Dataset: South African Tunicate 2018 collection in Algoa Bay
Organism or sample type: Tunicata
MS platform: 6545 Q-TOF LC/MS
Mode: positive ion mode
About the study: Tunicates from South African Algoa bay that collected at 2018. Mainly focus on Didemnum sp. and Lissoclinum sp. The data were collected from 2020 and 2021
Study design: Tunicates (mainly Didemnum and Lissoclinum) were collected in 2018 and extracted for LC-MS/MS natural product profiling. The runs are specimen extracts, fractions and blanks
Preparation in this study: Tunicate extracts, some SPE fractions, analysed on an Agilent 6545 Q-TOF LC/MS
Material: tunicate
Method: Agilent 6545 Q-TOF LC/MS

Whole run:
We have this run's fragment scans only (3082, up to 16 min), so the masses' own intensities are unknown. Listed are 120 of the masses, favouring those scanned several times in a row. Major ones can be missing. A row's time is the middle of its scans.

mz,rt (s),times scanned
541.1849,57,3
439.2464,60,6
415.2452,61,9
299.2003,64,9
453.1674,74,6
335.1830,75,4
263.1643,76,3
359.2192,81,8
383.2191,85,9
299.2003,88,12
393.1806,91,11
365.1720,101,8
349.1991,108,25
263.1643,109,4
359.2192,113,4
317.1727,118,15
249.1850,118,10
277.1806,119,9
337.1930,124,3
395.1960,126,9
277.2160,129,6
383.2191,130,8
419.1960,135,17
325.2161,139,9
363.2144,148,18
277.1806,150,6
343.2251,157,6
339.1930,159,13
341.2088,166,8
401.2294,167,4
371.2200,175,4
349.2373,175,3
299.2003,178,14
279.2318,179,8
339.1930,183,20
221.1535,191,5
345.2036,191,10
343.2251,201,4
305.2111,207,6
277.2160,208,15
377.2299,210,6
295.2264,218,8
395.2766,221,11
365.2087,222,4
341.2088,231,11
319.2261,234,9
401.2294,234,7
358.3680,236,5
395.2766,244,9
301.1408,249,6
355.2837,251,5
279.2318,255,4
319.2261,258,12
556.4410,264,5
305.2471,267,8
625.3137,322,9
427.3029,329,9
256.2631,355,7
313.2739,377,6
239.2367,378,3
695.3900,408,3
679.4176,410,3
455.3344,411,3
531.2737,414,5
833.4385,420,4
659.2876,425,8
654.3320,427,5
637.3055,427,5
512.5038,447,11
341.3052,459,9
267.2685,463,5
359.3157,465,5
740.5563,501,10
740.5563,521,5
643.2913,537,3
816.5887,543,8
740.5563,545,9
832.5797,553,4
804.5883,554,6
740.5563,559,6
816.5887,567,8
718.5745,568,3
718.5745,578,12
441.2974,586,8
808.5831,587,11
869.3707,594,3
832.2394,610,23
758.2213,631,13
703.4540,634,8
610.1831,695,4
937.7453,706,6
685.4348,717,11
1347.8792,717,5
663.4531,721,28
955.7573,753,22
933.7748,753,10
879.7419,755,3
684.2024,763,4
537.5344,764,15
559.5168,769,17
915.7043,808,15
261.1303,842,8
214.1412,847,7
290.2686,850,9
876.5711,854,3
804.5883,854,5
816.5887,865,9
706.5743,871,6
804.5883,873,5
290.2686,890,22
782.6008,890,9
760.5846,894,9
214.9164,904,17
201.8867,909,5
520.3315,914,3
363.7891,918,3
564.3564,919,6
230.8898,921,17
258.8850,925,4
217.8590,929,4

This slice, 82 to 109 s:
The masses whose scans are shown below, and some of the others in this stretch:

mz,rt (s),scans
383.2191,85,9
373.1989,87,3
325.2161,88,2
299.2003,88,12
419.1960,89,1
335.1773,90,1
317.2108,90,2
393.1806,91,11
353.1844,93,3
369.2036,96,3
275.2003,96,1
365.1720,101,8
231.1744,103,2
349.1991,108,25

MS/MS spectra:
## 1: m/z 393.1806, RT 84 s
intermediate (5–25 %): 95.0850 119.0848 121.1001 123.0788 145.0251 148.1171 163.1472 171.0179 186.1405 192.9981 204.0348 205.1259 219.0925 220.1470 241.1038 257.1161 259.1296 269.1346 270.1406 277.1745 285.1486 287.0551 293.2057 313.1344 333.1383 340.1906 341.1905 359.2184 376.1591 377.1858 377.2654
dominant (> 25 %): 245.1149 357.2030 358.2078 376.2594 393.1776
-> Best ion formula, uncertain: C20H31ClNaO4+. (p = 0.57).
Assigned peaks: 95.0850 C7H11+; 119.0848 C9H11+; 123.0788 C6H12NaO+; 145.0251 C7H6NaO2+; 163.1472 C12H19+; 171.0179 C6H9ClNaO2+; 219.0925 C14H16Cl+; 245.1149 C13H18NaO3+ (loss of C7H13ClO); 257.1161 C14H18NaO3+ (loss of C6H13ClO); 259.1296 C14H20NaO3+ (loss of C6H11ClO); 357.2030 C20H30NaO4+ (loss of HCl); 393.1776 precursor

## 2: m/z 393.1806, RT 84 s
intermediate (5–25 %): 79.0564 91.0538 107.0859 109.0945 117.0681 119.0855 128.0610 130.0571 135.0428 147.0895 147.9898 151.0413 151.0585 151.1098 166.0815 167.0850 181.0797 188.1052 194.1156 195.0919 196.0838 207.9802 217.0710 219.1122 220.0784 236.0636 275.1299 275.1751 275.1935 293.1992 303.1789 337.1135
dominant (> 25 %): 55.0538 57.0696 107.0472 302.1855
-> Best ion formula, uncertain: C20H31ClNaO4+. This scan alone may not settle the call. (p = 0.77).
Assigned peaks: 55.0538 C4H7+; 57.0696 C4H9+; 91.0538 C7H7+; 107.0472 C5H8NaO+; 107.0859 C8H11+; 119.0855 C9H11+; 151.1098 C8H16NaO+; 167.0850 C13H11+; 302.1855 C17H27NaO3+•

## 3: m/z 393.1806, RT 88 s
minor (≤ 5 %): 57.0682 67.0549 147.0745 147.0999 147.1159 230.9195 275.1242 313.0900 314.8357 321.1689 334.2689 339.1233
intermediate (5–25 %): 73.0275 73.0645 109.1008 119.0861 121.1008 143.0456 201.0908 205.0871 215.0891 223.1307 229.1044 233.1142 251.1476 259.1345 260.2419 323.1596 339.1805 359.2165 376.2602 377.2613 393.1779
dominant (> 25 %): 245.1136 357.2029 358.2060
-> Best ion formula, uncertain: C20H31ClNaO4+. (p = 0.79).
Assigned peaks: 67.0549 C5H7+; 73.0275 C3H5O2+; 73.0645 C4H9O+; 109.1008 C8H13+; 119.0861 C9H11+; 121.1008 C9H13+; 147.1159 C11H15+; 201.0908 C13H13O2+; 223.1307 C11H20NaO3+ (loss of C9H11ClO); 233.1142 C12H18NaO3+ (loss of C8H13ClO); 245.1136 C13H18NaO3+ (loss of C7H13ClO); 275.1242 C14H20NaO4+ (loss of C6H11Cl); 357.2029 C20H30NaO4+ (loss of HCl); 393.1779 precursor

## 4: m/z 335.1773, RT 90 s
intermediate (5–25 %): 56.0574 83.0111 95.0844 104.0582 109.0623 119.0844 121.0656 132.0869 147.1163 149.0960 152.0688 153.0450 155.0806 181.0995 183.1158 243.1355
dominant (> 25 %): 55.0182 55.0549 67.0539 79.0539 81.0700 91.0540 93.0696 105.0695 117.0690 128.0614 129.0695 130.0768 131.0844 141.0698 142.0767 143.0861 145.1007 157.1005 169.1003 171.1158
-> Best ion formula, uncertain: C20H28ClO2+. (p = 0.54).
Assigned peaks: 55.0182 C3H3O+; 55.0549 C4H7+; 67.0539 C5H7+; 79.0539 C6H7+; 81.0700 C6H9+; 91.0540 C7H7+; 93.0696 C7H9+; 105.0695 C8H9+; 117.0690 C9H9+; 121.0656 C8H9O+; 128.0614 C10H8+•; 129.0695 C10H9+; 130.0768 C10H10+•; 141.0698 C11H9+ (loss of C9H19ClO2); 142.0767 C11H10+•; 143.0861 C11H11+ (loss of C9H17ClO2); 145.1007 C11H13+ (loss of C9H15ClO2); 147.1163 C11H15+ (loss of C9H13ClO2); 149.0960 C10H13O+ (loss of C10H15ClO); 157.1005 C12H13+ (loss of C8H15ClO2); 169.1003 C13H13+ (loss of C7H15ClO2); 171.1158 C13H15+ (loss of C7H13ClO2); 181.0995 C8H18ClO2+ (loss of C12H10); 183.1158 C14H15+ (loss of C6H13ClO2)

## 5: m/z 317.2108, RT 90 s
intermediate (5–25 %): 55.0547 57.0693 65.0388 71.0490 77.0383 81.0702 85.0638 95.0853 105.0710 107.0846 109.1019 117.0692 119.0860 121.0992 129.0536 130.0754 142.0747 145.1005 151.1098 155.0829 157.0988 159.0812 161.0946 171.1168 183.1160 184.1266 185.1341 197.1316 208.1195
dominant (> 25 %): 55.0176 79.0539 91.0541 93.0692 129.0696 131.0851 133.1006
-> Ion C20H29O3+, likely [M+H]+ of C20H28O3; structure open. (p = 0.91).
Assigned peaks: 55.0176 C3H3O+; 55.0547 C4H7+; 57.0693 C4H9+; 65.0388 C5H5+; 71.0490 C4H7O+; 77.0383 C6H5+; 79.0539 C6H7+; 81.0702 C6H9+; 85.0638 C5H9O+; 91.0541 C7H7+; 93.0692 C7H9+; 95.0853 C7H11+; 107.0846 C8H11+; 109.1019 C8H13+; 117.0692 C9H9+; 119.0860 C9H11+ (loss of C11H18O3); 129.0536 C6H9O3+ (loss of C14H20); 129.0696 C10H9+ (loss of C10H20O3); 131.0851 C10H11+ (loss of C10H18O3); 133.1006 C10H13+ (loss of C10H16O3); 145.1005 C11H13+ (loss of C9H16O3); 159.0812 C11H11O+ (loss of C9H18O2); 171.1168 C13H15+ (loss of C7H14O3); 183.1160 C14H15+ (loss of C6H14O3); 197.1316 C15H17+ (loss of C5H12O3)

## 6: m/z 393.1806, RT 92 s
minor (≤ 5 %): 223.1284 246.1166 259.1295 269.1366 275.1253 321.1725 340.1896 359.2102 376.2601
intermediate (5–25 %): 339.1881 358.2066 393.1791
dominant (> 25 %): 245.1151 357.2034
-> Ion C20H31ClNaO4+, likely [M+Na]+ of C20H31ClO4; structure open. (p = 0.90).
Assigned peaks: 245.1151 C13H18NaO3+ (loss of C7H13ClO); 357.2034 C20H30NaO4+ (loss of HCl); 393.1791 precursor

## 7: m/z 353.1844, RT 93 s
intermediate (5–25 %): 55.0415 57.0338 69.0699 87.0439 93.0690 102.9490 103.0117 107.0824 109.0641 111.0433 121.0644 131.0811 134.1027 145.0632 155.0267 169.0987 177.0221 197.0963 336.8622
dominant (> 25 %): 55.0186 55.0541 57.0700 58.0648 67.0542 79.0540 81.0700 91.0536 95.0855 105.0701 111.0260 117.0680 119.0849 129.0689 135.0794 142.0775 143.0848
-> Small ions: 143.0848 C11H11+, 131.0811 C5H11N2O2+, 129.0689 C10H9+, 119.0849 C9H11+, 105.0701 C8H9+, 95.0855 C7H11+, 93.0690 C7H9+, 91.0536 C7H7+, 87.0439 C4H7O2+, 81.0700 C6H9+, 79.0540 C6H7+, 69.0699 C5H9+, 67.0542 C5H7+, 58.0648 C3H8N+, 57.0700 C4H9+, 57.0338 C3H5O+, 55.0541 C4H7+, 55.0186 C3H3O+.

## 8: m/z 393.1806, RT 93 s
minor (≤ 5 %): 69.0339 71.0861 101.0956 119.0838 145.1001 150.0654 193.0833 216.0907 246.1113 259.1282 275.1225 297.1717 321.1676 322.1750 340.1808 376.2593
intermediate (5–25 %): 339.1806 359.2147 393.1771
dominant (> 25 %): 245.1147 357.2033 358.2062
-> Ion C20H31ClNaO4+, likely [M+Na]+ of C20H31ClO4; structure open. (p = 0.89).
Assigned peaks: 245.1147 C13H18NaO3+ (loss of C7H13ClO); 357.2033 C20H30NaO4+ (loss of HCl); 393.1771 precursor

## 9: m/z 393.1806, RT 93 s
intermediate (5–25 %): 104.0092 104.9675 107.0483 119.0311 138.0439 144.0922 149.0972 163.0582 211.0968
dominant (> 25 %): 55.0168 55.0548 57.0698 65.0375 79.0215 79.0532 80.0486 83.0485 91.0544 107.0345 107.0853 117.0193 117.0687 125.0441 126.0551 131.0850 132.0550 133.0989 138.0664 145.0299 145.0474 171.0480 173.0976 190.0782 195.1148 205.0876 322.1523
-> Ion formula C20H31ClNaO4+; adduct and structure open. This scan alone may not settle the call.

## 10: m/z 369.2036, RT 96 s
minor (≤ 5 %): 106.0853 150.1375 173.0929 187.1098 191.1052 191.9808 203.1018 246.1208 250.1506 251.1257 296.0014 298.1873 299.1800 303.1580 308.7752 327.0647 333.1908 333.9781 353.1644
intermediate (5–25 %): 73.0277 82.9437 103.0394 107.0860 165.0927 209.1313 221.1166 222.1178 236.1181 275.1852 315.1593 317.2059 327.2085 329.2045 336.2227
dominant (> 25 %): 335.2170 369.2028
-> Best ion formula, uncertain: C21H30NaO4+.

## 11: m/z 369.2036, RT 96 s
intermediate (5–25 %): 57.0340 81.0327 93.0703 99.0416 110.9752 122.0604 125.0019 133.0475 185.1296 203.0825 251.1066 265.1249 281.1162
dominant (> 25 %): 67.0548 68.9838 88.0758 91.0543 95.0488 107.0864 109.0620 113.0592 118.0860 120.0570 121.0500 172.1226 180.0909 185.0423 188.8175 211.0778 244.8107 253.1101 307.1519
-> Best ion formula, uncertain: C21H30NaO4+.

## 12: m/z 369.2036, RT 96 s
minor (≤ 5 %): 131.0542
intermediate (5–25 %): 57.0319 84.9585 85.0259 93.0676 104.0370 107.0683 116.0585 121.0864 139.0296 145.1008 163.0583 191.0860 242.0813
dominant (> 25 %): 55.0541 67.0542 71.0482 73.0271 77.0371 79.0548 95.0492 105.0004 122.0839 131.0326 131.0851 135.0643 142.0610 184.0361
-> Best ion formula, uncertain: C21H30NaO4+. (p = 0.54).
Assigned peaks: 55.0541 C4H7+; 67.0542 C5H7+; 71.0482 C4H7O+; 79.0548 C6H7+; 85.0259 C2H6NaO2+; 95.0492 C6H7O+; 121.0864 C5H13O3+; 131.0851 C10H11+; 135.0643 C5H11O4+; 145.1008 C11H13+; 191.0860 C15H11+
Structure candidates for C21H30O4 [M+Na]+, most likely first: O=C(O)CCC=C1CC2C1CCC(O)C2C#CC(O)C1CCCCC1, p=0.11; 13,14-dehydro-15-cyclohexyl Carbaprostacyclin, O=C(O)CCCC=C1CC2CC(O)C(C#CC3(O)CCCCC3)C2C1, p=0.03; not listed, p=0.86

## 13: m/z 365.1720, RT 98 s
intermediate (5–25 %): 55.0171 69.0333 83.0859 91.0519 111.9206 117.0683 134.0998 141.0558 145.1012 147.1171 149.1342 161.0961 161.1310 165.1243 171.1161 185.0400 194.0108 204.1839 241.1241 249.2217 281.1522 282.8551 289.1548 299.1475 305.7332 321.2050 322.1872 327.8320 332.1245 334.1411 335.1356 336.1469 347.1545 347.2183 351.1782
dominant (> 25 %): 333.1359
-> Best ion formula, uncertain: C21H26NaO4+. This scan alone may not settle the call. Much of the strong signal is not assigned to this ion.

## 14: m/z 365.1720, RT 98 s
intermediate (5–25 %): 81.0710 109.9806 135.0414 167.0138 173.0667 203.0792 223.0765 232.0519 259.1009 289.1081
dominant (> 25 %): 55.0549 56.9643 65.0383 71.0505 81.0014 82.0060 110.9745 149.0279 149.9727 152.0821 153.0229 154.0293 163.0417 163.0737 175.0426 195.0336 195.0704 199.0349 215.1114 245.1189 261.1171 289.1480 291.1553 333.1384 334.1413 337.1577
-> Best ion formula, uncertain: C21H26NaO4+. This scan alone may not settle the call. Much of the strong signal is not assigned to this ion.

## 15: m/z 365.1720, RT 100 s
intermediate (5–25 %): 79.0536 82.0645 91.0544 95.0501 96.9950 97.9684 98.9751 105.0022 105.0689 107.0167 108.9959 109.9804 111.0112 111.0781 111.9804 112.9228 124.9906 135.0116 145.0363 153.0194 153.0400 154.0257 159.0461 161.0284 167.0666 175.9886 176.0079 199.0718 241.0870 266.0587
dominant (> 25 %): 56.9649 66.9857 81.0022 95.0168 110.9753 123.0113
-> Best ion formula, uncertain: C21H26NaO4+. This scan alone may not settle the call. Much of the strong signal is not assigned to this ion.

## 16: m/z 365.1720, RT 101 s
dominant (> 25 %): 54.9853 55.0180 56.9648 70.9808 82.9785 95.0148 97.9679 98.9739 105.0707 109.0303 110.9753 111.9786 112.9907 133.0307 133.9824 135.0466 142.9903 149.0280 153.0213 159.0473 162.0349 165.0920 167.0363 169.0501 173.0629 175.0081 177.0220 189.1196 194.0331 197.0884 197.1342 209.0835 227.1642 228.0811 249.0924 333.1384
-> Best ion formula, uncertain: C21H26NaO4+. This scan alone may not settle the call. Much of the strong signal is not assigned to this ion.

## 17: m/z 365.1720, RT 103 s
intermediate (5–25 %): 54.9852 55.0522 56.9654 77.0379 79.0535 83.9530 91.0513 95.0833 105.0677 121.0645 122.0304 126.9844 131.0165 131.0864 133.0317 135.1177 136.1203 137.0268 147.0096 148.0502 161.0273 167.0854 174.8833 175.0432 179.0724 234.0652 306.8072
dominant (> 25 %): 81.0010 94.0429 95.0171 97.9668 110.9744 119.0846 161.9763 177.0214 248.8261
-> Best ion formula, uncertain: C21H26NaO4+. This scan alone may not settle the call. Much of the strong signal is not assigned to this ion.

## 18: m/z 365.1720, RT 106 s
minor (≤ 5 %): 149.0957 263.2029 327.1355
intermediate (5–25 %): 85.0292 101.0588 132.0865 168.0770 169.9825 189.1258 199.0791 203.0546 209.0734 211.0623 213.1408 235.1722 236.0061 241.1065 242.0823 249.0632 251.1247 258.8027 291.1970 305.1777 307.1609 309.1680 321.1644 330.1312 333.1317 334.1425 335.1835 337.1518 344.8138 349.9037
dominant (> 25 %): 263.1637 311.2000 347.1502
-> Best ion formula, uncertain: C21H26NaO4+. This scan alone may not settle the call. Much of the strong signal is not assigned to this ion.

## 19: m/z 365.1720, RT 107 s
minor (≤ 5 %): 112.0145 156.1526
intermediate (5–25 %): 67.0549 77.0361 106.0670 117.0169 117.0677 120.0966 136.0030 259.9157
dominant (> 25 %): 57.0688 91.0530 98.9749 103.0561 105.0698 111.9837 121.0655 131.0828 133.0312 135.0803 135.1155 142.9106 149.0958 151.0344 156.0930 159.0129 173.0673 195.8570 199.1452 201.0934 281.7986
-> Best ion formula, uncertain: C21H26NaO4+. Much of the strong signal is not assigned to this ion.

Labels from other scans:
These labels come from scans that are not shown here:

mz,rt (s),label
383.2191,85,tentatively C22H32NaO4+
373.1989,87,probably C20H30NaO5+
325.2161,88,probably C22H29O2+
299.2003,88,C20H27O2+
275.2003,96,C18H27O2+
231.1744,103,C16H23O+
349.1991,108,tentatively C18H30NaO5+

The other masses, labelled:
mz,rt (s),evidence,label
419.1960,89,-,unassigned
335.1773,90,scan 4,tentatively C20H28ClO2+
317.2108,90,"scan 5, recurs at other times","probably C20H28O3 [M+H]+ (perhaps background, or a peak's tail)"
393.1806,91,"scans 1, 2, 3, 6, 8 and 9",probably C20H31ClO4 [M+Na]+
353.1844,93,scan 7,unassigned
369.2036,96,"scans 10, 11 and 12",tentatively C21H30NaO4+
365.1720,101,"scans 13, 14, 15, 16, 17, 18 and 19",tentatively C21H26NaO4+ (the spectrum may be mixed)